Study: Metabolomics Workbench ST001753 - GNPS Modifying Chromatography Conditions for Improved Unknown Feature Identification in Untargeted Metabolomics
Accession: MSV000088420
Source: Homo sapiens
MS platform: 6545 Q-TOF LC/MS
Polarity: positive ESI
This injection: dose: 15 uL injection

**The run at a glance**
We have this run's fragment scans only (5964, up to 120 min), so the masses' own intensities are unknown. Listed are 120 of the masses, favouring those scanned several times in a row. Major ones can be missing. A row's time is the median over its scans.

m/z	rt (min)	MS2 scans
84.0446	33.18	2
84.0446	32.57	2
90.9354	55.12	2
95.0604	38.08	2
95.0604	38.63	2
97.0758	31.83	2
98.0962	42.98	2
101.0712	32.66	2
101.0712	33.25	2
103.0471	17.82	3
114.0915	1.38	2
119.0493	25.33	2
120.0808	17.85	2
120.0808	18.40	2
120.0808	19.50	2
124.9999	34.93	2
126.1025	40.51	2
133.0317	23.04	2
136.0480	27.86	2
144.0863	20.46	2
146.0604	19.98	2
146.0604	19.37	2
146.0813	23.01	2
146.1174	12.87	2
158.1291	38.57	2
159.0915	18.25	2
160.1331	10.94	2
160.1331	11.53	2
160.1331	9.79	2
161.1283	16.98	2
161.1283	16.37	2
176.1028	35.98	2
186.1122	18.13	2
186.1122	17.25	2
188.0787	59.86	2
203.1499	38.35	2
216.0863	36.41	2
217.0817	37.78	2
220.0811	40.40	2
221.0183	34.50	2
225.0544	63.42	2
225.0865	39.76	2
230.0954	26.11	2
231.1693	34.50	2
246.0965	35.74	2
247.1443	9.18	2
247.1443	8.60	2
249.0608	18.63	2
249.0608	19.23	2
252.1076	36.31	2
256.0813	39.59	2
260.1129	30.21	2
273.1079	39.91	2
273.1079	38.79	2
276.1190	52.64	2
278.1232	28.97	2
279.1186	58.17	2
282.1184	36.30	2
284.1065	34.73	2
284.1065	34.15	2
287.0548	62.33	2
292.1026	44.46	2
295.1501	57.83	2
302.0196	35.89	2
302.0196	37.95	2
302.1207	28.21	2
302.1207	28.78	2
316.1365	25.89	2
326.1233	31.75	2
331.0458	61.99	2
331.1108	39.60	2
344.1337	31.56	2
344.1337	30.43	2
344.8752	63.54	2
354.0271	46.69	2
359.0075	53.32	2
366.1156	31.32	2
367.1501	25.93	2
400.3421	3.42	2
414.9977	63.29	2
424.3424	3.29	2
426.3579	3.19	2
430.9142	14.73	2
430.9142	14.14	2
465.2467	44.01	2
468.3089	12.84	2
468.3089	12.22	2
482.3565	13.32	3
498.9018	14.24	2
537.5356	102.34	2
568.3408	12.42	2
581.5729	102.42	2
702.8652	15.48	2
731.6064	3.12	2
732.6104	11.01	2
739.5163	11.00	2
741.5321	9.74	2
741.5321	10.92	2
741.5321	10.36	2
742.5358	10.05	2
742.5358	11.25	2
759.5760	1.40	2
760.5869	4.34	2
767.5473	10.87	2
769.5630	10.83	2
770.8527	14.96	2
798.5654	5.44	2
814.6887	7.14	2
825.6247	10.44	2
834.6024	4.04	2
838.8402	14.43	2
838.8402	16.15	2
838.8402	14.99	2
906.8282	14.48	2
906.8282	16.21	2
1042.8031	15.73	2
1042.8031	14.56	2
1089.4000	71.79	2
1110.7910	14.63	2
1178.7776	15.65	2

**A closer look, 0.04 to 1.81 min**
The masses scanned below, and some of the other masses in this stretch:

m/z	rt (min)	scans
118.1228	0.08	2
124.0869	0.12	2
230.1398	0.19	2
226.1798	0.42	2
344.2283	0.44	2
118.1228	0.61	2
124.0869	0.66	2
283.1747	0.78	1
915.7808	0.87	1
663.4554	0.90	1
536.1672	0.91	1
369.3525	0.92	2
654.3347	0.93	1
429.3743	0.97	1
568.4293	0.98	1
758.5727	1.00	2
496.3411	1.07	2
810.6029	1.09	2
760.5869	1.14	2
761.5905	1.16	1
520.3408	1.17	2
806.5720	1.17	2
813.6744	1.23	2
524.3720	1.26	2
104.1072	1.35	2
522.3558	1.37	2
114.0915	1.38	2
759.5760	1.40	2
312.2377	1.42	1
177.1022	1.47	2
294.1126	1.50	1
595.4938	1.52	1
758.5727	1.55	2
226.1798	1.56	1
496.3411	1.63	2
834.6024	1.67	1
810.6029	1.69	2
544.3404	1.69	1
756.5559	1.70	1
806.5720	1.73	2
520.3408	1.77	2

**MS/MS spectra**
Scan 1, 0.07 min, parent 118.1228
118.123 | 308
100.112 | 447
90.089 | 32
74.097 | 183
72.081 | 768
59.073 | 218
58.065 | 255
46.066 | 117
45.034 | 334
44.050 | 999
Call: [M+H]+ of N,N-Diethylethanolamine (C6H15NO); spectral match. CCN(CC)CCO.
Fragment ions:
44.050: C2H6N+ (loss of C4H10O)
45.034: C2H5O+ (loss of C4H11N)
46.066: C2H8N+ (loss of C4H8O)
58.065: C3H8N+ (loss of C3H8O)
72.081: C4H10N+ (loss of C2H6O)
74.097: C4H12N+ (loss of C2H4O)
100.112: C6H14N+ (loss of H2O)
118.123: precursor

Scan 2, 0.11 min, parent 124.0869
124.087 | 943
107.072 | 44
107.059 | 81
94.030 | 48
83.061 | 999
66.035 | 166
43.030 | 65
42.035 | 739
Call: Ion formula C6H10N3+; adduct and structure open. Estimated probability 1.00.
Fragment ions:
42.035: C2H4N+ (loss of C4H6N2)
66.035: C4H4N+ (loss of C2H6N2)
83.061: C4H7N2+ (loss of C2H3N)
107.059: C6H7N2+ (loss of NH3)
124.087: precursor

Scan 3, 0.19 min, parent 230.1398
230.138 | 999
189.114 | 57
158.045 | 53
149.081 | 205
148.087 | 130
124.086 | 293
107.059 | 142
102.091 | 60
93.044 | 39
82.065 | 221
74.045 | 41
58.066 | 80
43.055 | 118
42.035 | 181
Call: Ion formula C12H16N5+; adduct and structure open. Estimated probability 0.94. Class: Diazines.
Fragment ions:
43.055: C3H7+
82.065: C5H8N+
93.044: C5H5N2+
124.086: C6H10N3+
148.087: C8H10N3+ (loss of C4H6N2)
149.081: C7H9N4+ (loss of C5H7N)
189.114: C10H13N4+ (loss of C2H3N)
230.138: precursor

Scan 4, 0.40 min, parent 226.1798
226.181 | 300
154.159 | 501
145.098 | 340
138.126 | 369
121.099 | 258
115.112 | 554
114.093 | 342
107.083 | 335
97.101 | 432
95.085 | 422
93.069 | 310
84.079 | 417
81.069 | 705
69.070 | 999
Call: Ion formula C13H24NO2+; adduct and structure open. Estimated probability 0.93.
Fragment ions:
69.070: C5H9+
81.069: C6H9+
93.069: C7H9+
95.085: C7H11+
97.101: C7H13+
115.112: C7H15O+
154.159: C10H20N+ (loss of C3H4O2)
226.181: precursor

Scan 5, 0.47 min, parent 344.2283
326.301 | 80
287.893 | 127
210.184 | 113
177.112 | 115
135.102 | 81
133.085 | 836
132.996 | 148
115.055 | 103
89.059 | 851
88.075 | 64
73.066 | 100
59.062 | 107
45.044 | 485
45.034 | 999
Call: C14H30O8, seen as [M+NH4]+; assigned to heptaethylene glycol, OCCOCCOCCOCCOCCOCCOCCO. Estimated probability 0.94. Class: Organooxygen compounds.
Structure candidates for C14H30O8 [M+NH4]+, most likely first:
heptaethylene glycol, OCCOCCOCCOCCOCCOCCOCCO (94%)
other (6%)
Fragment ions:
45.034: C2H5O+
89.059: C4H9O2+ (*CCOCCO)
115.055: C9H7+
133.085: C6H13O3+ (*CCOCCOCCO)
135.102: C6H15O3+ (*CCOCCOCCO)
177.112: C8H17O4+ (*CCOCCOCCOCCO)
210.184: C13H24NO+

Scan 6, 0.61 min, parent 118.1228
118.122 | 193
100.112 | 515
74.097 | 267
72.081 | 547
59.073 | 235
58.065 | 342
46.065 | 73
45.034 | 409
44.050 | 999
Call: Neutral formula C6H15NO ([M+H]+); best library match N,N-Diethylethanolamine, SMILES CCN(CC)CCO.
Fragment ions:
44.050: C2H6N+ (loss of C4H10O)
45.034: C2H5O+ (loss of C4H11N)
46.065: C2H8N+ (loss of C4H8O)
58.065: C3H8N+ (loss of C3H8O)
72.081: C4H10N+ (loss of C2H6O)
74.097: C4H12N+ (loss of C2H4O)
100.112: C6H14N+ (loss of H2O)
118.122: precursor

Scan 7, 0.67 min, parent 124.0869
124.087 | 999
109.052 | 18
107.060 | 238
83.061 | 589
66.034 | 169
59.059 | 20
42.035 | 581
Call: Ion formula C6H10N3+; adduct and structure open. May be an in-source fragment. Estimated probability 1.00.
Fragment ions:
42.035: C2H4N+ (loss of C4H6N2)
66.034: C4H4N+ (loss of C2H6N2)
83.061: C4H7N2+ (loss of C2H3N)
107.060: C6H7N2+ (loss of NH3)
124.087: precursor

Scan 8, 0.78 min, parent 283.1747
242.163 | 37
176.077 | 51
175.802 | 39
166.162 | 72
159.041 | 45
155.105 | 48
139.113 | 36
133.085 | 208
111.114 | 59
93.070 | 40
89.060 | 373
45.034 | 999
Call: [M+H]+ of C12H26O7: Hexaethylene glycol, OCCOCCOCCOCCOCCOCCO, or an isomer much like it. Estimated probability 0.93.
Structure candidates for C12H26O7 [M+H]+, most likely first:
Hexaethylene glycol, OCCOCCOCCOCCOCCOCCO (47%)
other (53%)
Fragment ions:
45.034: C2H5O+
89.060: C4H9O2+
93.070: C7H9+
133.085: C6H13O3+

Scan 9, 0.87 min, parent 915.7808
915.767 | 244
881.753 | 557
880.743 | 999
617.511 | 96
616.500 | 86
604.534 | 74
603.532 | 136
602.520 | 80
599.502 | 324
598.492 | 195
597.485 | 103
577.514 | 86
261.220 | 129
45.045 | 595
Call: Ion formula probably C57H104NO7+. What was isolated is the M+1 isotope of that ion.

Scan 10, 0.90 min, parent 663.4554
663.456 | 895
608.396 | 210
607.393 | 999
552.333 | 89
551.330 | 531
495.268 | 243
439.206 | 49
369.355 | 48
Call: Level 2: Tris(2,4-di-tert-butylphenyl)phosphate | C42H63O4P | [M+H]+ | CC(C)(C)c1ccc(OP(=O)(Oc2ccc(C(C)(C)C)cc2C(C)(C)C)Oc2ccc(C(C)(C)C)cc2C(C)(C)C)c(C(C)(C)C)c1. Belongs to Organic acids and derivatives / Organic phosphoric acids and derivatives.
Fragment ions:
495.268: C30H40O4P+
551.330: C34H48O4P+
607.393: C38H56O4P+ (loss of C4H8)
663.456: precursor

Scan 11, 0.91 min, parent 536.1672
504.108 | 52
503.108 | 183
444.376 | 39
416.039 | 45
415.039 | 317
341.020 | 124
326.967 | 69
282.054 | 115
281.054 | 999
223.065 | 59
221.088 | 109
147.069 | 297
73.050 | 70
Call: Reads as siloxane background ion. Estimated probability 0.95.

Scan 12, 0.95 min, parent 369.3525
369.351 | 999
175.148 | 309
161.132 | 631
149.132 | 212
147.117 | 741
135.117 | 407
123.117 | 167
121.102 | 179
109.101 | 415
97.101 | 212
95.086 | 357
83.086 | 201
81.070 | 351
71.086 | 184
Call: Ion formula C27H45+; adduct and structure open. Estimated probability 1.00. Class: Steroids and steroid derivatives.
Fragment ions:
71.086: C5H11+
81.070: C6H9+
83.086: C6H11+
95.086: C7H11+
97.101: C7H13+
109.101: C8H13+
121.102: C9H13+
123.117: C9H15+
135.117: C10H15+
147.117: C11H15+
149.132: C11H17+
161.132: C12H17+
175.148: C13H19+
369.351: precursor

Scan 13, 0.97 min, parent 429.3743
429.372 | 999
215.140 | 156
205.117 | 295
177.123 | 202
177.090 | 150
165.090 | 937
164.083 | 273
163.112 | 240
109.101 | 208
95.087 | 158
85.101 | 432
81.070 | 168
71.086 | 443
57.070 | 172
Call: Ion formula C29H49O2+; adduct and structure open. Estimated probability 0.94.
Fragment ions:
57.070: C4H9+
71.086: C5H11+
81.070: C6H9+
85.101: C6H13+
109.101: C8H13+
163.112: C11H15O+
164.083: C10H12O2+•
165.090: C10H13O2+
177.090: C11H13O2+
429.372: precursor

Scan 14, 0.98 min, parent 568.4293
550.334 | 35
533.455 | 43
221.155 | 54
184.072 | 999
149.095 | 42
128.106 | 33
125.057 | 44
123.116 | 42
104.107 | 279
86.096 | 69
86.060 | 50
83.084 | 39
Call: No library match. No confident formula. Fragments with one fitting formula: 104.107 C5H14NO+, 86.096 C5H12N+, 86.060 C4H8NO+.

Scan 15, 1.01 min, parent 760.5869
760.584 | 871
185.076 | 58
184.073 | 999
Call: C42H83NO8P+; most likely C42H82NO8P as [M+H]+. No structure assigned. Estimated probability 0.98. Class: Glycerophospholipids.
Fragment ions:
184.073: C5H15NO4P+
760.584: precursor

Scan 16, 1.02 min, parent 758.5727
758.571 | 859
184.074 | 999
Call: C42H81NO8P+; most likely C42H80NO8P as [M+H]+. No structure assigned. Estimated probability 0.94. Class: Glycerophospholipids.
Fragment ions:
184.074: C5H15NO4P+
758.571: precursor

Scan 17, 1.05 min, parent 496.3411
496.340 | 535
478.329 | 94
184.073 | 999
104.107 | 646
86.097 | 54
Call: Fragments are those of a lysophosphatidylcholine. Mass fits LPC 16:0, C24H50NO7P, as [M+H]+. The spectrum gives chain length, not branching or attachment site.
Fragment ions:
86.097: C5H12N+
104.107: C5H14NO+
184.073: C5H15NO4P+
478.329: C24H49NO6P+ (loss of H2O)
496.340: precursor

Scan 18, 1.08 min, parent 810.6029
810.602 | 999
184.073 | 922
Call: Lipid PC 38:4 (C46H84NO8P, [M+H]+); chains and positions are not fixed. Estimated probability 0.98.
Fragment ions:
184.073: C5H15NO4P+
810.602: precursor

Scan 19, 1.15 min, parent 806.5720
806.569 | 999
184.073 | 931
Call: Lipid PC 38:6 (C46H80NO8P, [M+H]+); chains and positions are not fixed. Estimated probability 0.94.
Fragment ions:
184.073: C5H15NO4P+
806.569: precursor

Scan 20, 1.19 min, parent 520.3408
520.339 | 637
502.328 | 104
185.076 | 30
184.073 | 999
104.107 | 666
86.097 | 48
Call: LPC 18:2, C26H50NO7P, [M+H]+; lysophosphatidylcholine by its class-specific fragments. The chain is known only by its carbons and double bonds.
Fragment ions:
86.097: C5H12N+
104.107: C5H14NO+
184.073: C5H15NO4P+
502.328: C26H49NO6P+ (loss of H2O)
520.339: precursor

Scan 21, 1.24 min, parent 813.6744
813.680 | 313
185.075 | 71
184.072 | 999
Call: Probably SM 42:3;O2, C47H91N2O6P, as [M+H]+. What was isolated is the M+2 isotope of that ion. Estimated probability 0.89.

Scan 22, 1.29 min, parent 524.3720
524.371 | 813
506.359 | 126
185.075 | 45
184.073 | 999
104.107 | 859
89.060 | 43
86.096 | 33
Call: lysophosphatidylcholine; LPC 18:0; C26H54NO7P; [M+H]+. The spectrum gives chain length, not branching or attachment site.
Fragment ions:
104.107: C5H14NO+
184.073: C5H15NO4P+
506.359: C26H53NO6P+ (loss of H2O)
524.371: precursor

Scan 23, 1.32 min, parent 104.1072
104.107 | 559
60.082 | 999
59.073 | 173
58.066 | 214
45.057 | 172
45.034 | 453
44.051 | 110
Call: Level 2: Choline | C5H14NO | [M]+ | C[N+](C)(C)CCO.
Fragment ions:
45.034: C2H5O+ (loss of C3H9N)
58.066: C3H8N+ dimethyliminium
60.082: C3H10N+ protonated trimethylamine
104.107: precursor

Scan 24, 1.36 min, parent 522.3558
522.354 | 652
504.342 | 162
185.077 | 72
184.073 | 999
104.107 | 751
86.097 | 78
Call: Fragments are those of a lysophosphatidylcholine. Mass fits LPC 18:1, C26H52NO7P, as [M+H]+. The chain is known only by its carbons and double bonds.
Fragment ions:
86.097: C5H12N+
104.107: C5H14NO+
184.073: C5H15NO4P+
504.342: C26H51NO6P+ (loss of H2O)
522.354: precursor

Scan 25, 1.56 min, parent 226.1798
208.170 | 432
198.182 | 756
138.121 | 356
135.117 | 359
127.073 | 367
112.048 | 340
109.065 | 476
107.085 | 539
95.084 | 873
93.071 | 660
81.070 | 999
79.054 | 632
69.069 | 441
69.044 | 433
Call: Ion formula C13H24NO2+; adduct and structure open. Estimated probability 0.99.
Fragment ions:
79.054: C6H7+
81.070: C6H9+
93.071: C7H9+
107.085: C8H11+
109.065: C7H9O+
135.117: C10H15+ (loss of C3H9NO2)
208.170: C13H22NO+ (loss of H2O)

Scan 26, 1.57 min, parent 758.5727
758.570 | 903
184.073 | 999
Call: C42H81NO8P+; most likely C42H80NO8P as [M+H]+. No structure assigned. Estimated probability 0.94. Class: Glycerophospholipids.
Fragment ions:
184.073: C5H15NO4P+
758.570: precursor

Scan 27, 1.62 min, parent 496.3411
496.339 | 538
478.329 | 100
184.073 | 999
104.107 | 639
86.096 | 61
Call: LPC 16:0, C24H50NO7P, [M+H]+; lysophosphatidylcholine by its class-specific fragments.
Fragment ions:
86.096: C5H12N+
104.107: C5H14NO+
184.073: C5H15NO4P+
478.329: C24H49NO6P+ (loss of H2O)
496.339: precursor

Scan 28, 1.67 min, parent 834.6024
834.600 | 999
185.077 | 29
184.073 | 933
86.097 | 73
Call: Fragments are those of a phosphatidylcholine. Mass fits PC 40:6, C48H84NO8P, as [M+H]+.
Fragment ions:
86.097: C5H12N+
184.073: C5H15NO4P+
834.600: precursor

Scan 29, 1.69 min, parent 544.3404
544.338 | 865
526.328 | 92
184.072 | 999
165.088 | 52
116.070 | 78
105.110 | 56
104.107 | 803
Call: Lipid: LPC 20:4 (C28H50NO7P, [M+H]+). The chain is known only by its carbons and double bonds.
Fragment ions:
104.107: C5H14NO+
116.070: C5H10NO2+
184.072: C5H15NO4P+
526.328: C28H49NO6P+ (loss of H2O)
544.338: precursor

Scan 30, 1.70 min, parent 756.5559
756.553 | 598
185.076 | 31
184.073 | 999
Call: C42H79NO8P+; most likely C42H78NO8P as [M+H]+. No structure assigned. Estimated probability 0.98. Class: Glycerophospholipids.
Fragment ions:
184.073: C5H15NO4P+
756.553: precursor

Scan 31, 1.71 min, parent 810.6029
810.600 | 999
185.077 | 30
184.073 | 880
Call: Lipid PC 38:4 (C46H84NO8P, [M+H]+); chains and positions are not fixed. Estimated probability 0.98.
Fragment ions:
184.073: C5H15NO4P+
810.600: precursor

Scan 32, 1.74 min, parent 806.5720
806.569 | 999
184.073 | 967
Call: Lipid PC 38:6 (C46H80NO8P, [M+H]+); chains and positions are not fixed. Estimated probability 0.94.
Fragment ions:
184.073: C5H15NO4P+
806.569: precursor

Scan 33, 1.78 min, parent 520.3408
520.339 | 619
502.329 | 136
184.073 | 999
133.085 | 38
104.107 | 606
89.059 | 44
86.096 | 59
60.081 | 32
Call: [M+H]+ of LPC 18:2, C26H50NO7P (rule-based lipid annotation). Double-bond position and branching are not determined.
Fragment ions:
86.096: C5H12N+
104.107: C5H14NO+
184.073: C5H15NO4P+
502.329: C26H49NO6P+ (loss of H2O)
520.339: precursor

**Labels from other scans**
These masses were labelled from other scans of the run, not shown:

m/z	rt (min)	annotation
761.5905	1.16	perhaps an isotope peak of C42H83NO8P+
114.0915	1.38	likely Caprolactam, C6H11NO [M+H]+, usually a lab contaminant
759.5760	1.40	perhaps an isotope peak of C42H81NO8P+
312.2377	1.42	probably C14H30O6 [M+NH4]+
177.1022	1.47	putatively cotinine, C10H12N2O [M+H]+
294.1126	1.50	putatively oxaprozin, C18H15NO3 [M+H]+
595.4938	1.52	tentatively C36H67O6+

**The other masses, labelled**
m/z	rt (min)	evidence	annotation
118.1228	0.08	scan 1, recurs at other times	putatively N,N-Diethylethanolamine, C6H15NO [M+H]+, usually a lab contaminant (perhaps background, or a peak's tail)
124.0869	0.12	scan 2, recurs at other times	C6H10N3+ (perhaps background, or a peak's tail)
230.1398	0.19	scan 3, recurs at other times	C12H16N5+ (perhaps background, or a peak's tail)
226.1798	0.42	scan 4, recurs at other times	C13H24NO2+ (perhaps background, or a peak's tail)
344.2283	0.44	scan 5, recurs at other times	heptaethylene glycol, C14H30O8 [M+NH4]+, usually a lab contaminant (perhaps background, or a peak's tail)
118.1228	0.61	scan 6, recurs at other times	putatively N,N-Diethylethanolamine, C6H15NO [M+H]+, usually a lab contaminant (perhaps background, or a peak's tail)
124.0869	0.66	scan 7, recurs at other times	C6H10N3+ (perhaps background, or a peak's tail)
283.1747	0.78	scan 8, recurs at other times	Hexaethylene glycol or an isomer, C12H26O7 [M+H]+, usually a lab contaminant (perhaps background, or a peak's tail)
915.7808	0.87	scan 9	perhaps an isotope peak of C57H104NO7+
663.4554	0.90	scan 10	putatively Tris(2,4-di-tert-butylphenyl)phosphate, C42H63O4P [M+H]+, usually a lab contaminant
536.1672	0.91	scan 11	probably a siloxane background ion
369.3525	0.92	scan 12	C27H45+
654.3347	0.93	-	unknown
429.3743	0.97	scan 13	C29H49O2+
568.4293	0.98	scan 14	unknown
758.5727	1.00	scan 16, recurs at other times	probably C42H80NO8P [M+H]+ (perhaps background, or a peak's tail)
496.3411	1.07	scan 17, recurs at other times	LPC 16:0, C24H50NO7P [M+H]+ (perhaps background, or a peak's tail)
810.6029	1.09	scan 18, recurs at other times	PC 38:4, C46H84NO8P [M+H]+ (perhaps background, or a peak's tail)
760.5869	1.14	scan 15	probably C42H82NO8P [M+H]+
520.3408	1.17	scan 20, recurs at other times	LPC 18:2, C26H50NO7P [M+H]+ (perhaps background, or a peak's tail)
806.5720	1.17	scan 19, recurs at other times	PC 38:6, C46H80NO8P [M+H]+ (perhaps background, or a peak's tail)
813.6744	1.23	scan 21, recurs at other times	perhaps an isotope peak of C47H92N2O6P+ (perhaps background, or a peak's tail)
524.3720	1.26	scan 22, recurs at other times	LPC 18:0, C26H54NO7P [M+H]+ (perhaps background, or a peak's tail)
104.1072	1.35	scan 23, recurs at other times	putatively Choline, C5H14NO [M]+ (perhaps background, or a peak's tail)
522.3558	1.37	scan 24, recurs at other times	LPC 18:1, C26H52NO7P [M+H]+ (perhaps background, or a peak's tail)
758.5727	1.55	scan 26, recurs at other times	probably C42H80NO8P [M+H]+ (perhaps background, or a peak's tail)
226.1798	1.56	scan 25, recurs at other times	C13H24NO2+ (perhaps background, or a peak's tail)
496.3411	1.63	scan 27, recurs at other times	LPC 16:0, C24H50NO7P [M+H]+ (perhaps background, or a peak's tail)
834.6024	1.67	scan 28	PC 40:6, C48H84NO8P [M+H]+
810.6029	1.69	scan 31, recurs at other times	PC 38:4, C46H84NO8P [M+H]+ (perhaps background, or a peak's tail)
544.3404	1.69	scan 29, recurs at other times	LPC 20:4, C28H50NO7P [M+H]+ (perhaps background, or a peak's tail)
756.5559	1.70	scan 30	probably C42H78NO8P [M+H]+
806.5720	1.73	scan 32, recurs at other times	PC 38:6, C46H80NO8P [M+H]+ (perhaps background, or a peak's tail)
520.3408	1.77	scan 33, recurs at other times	LPC 18:2, C26H50NO7P [M+H]+ (perhaps background, or a peak's tail)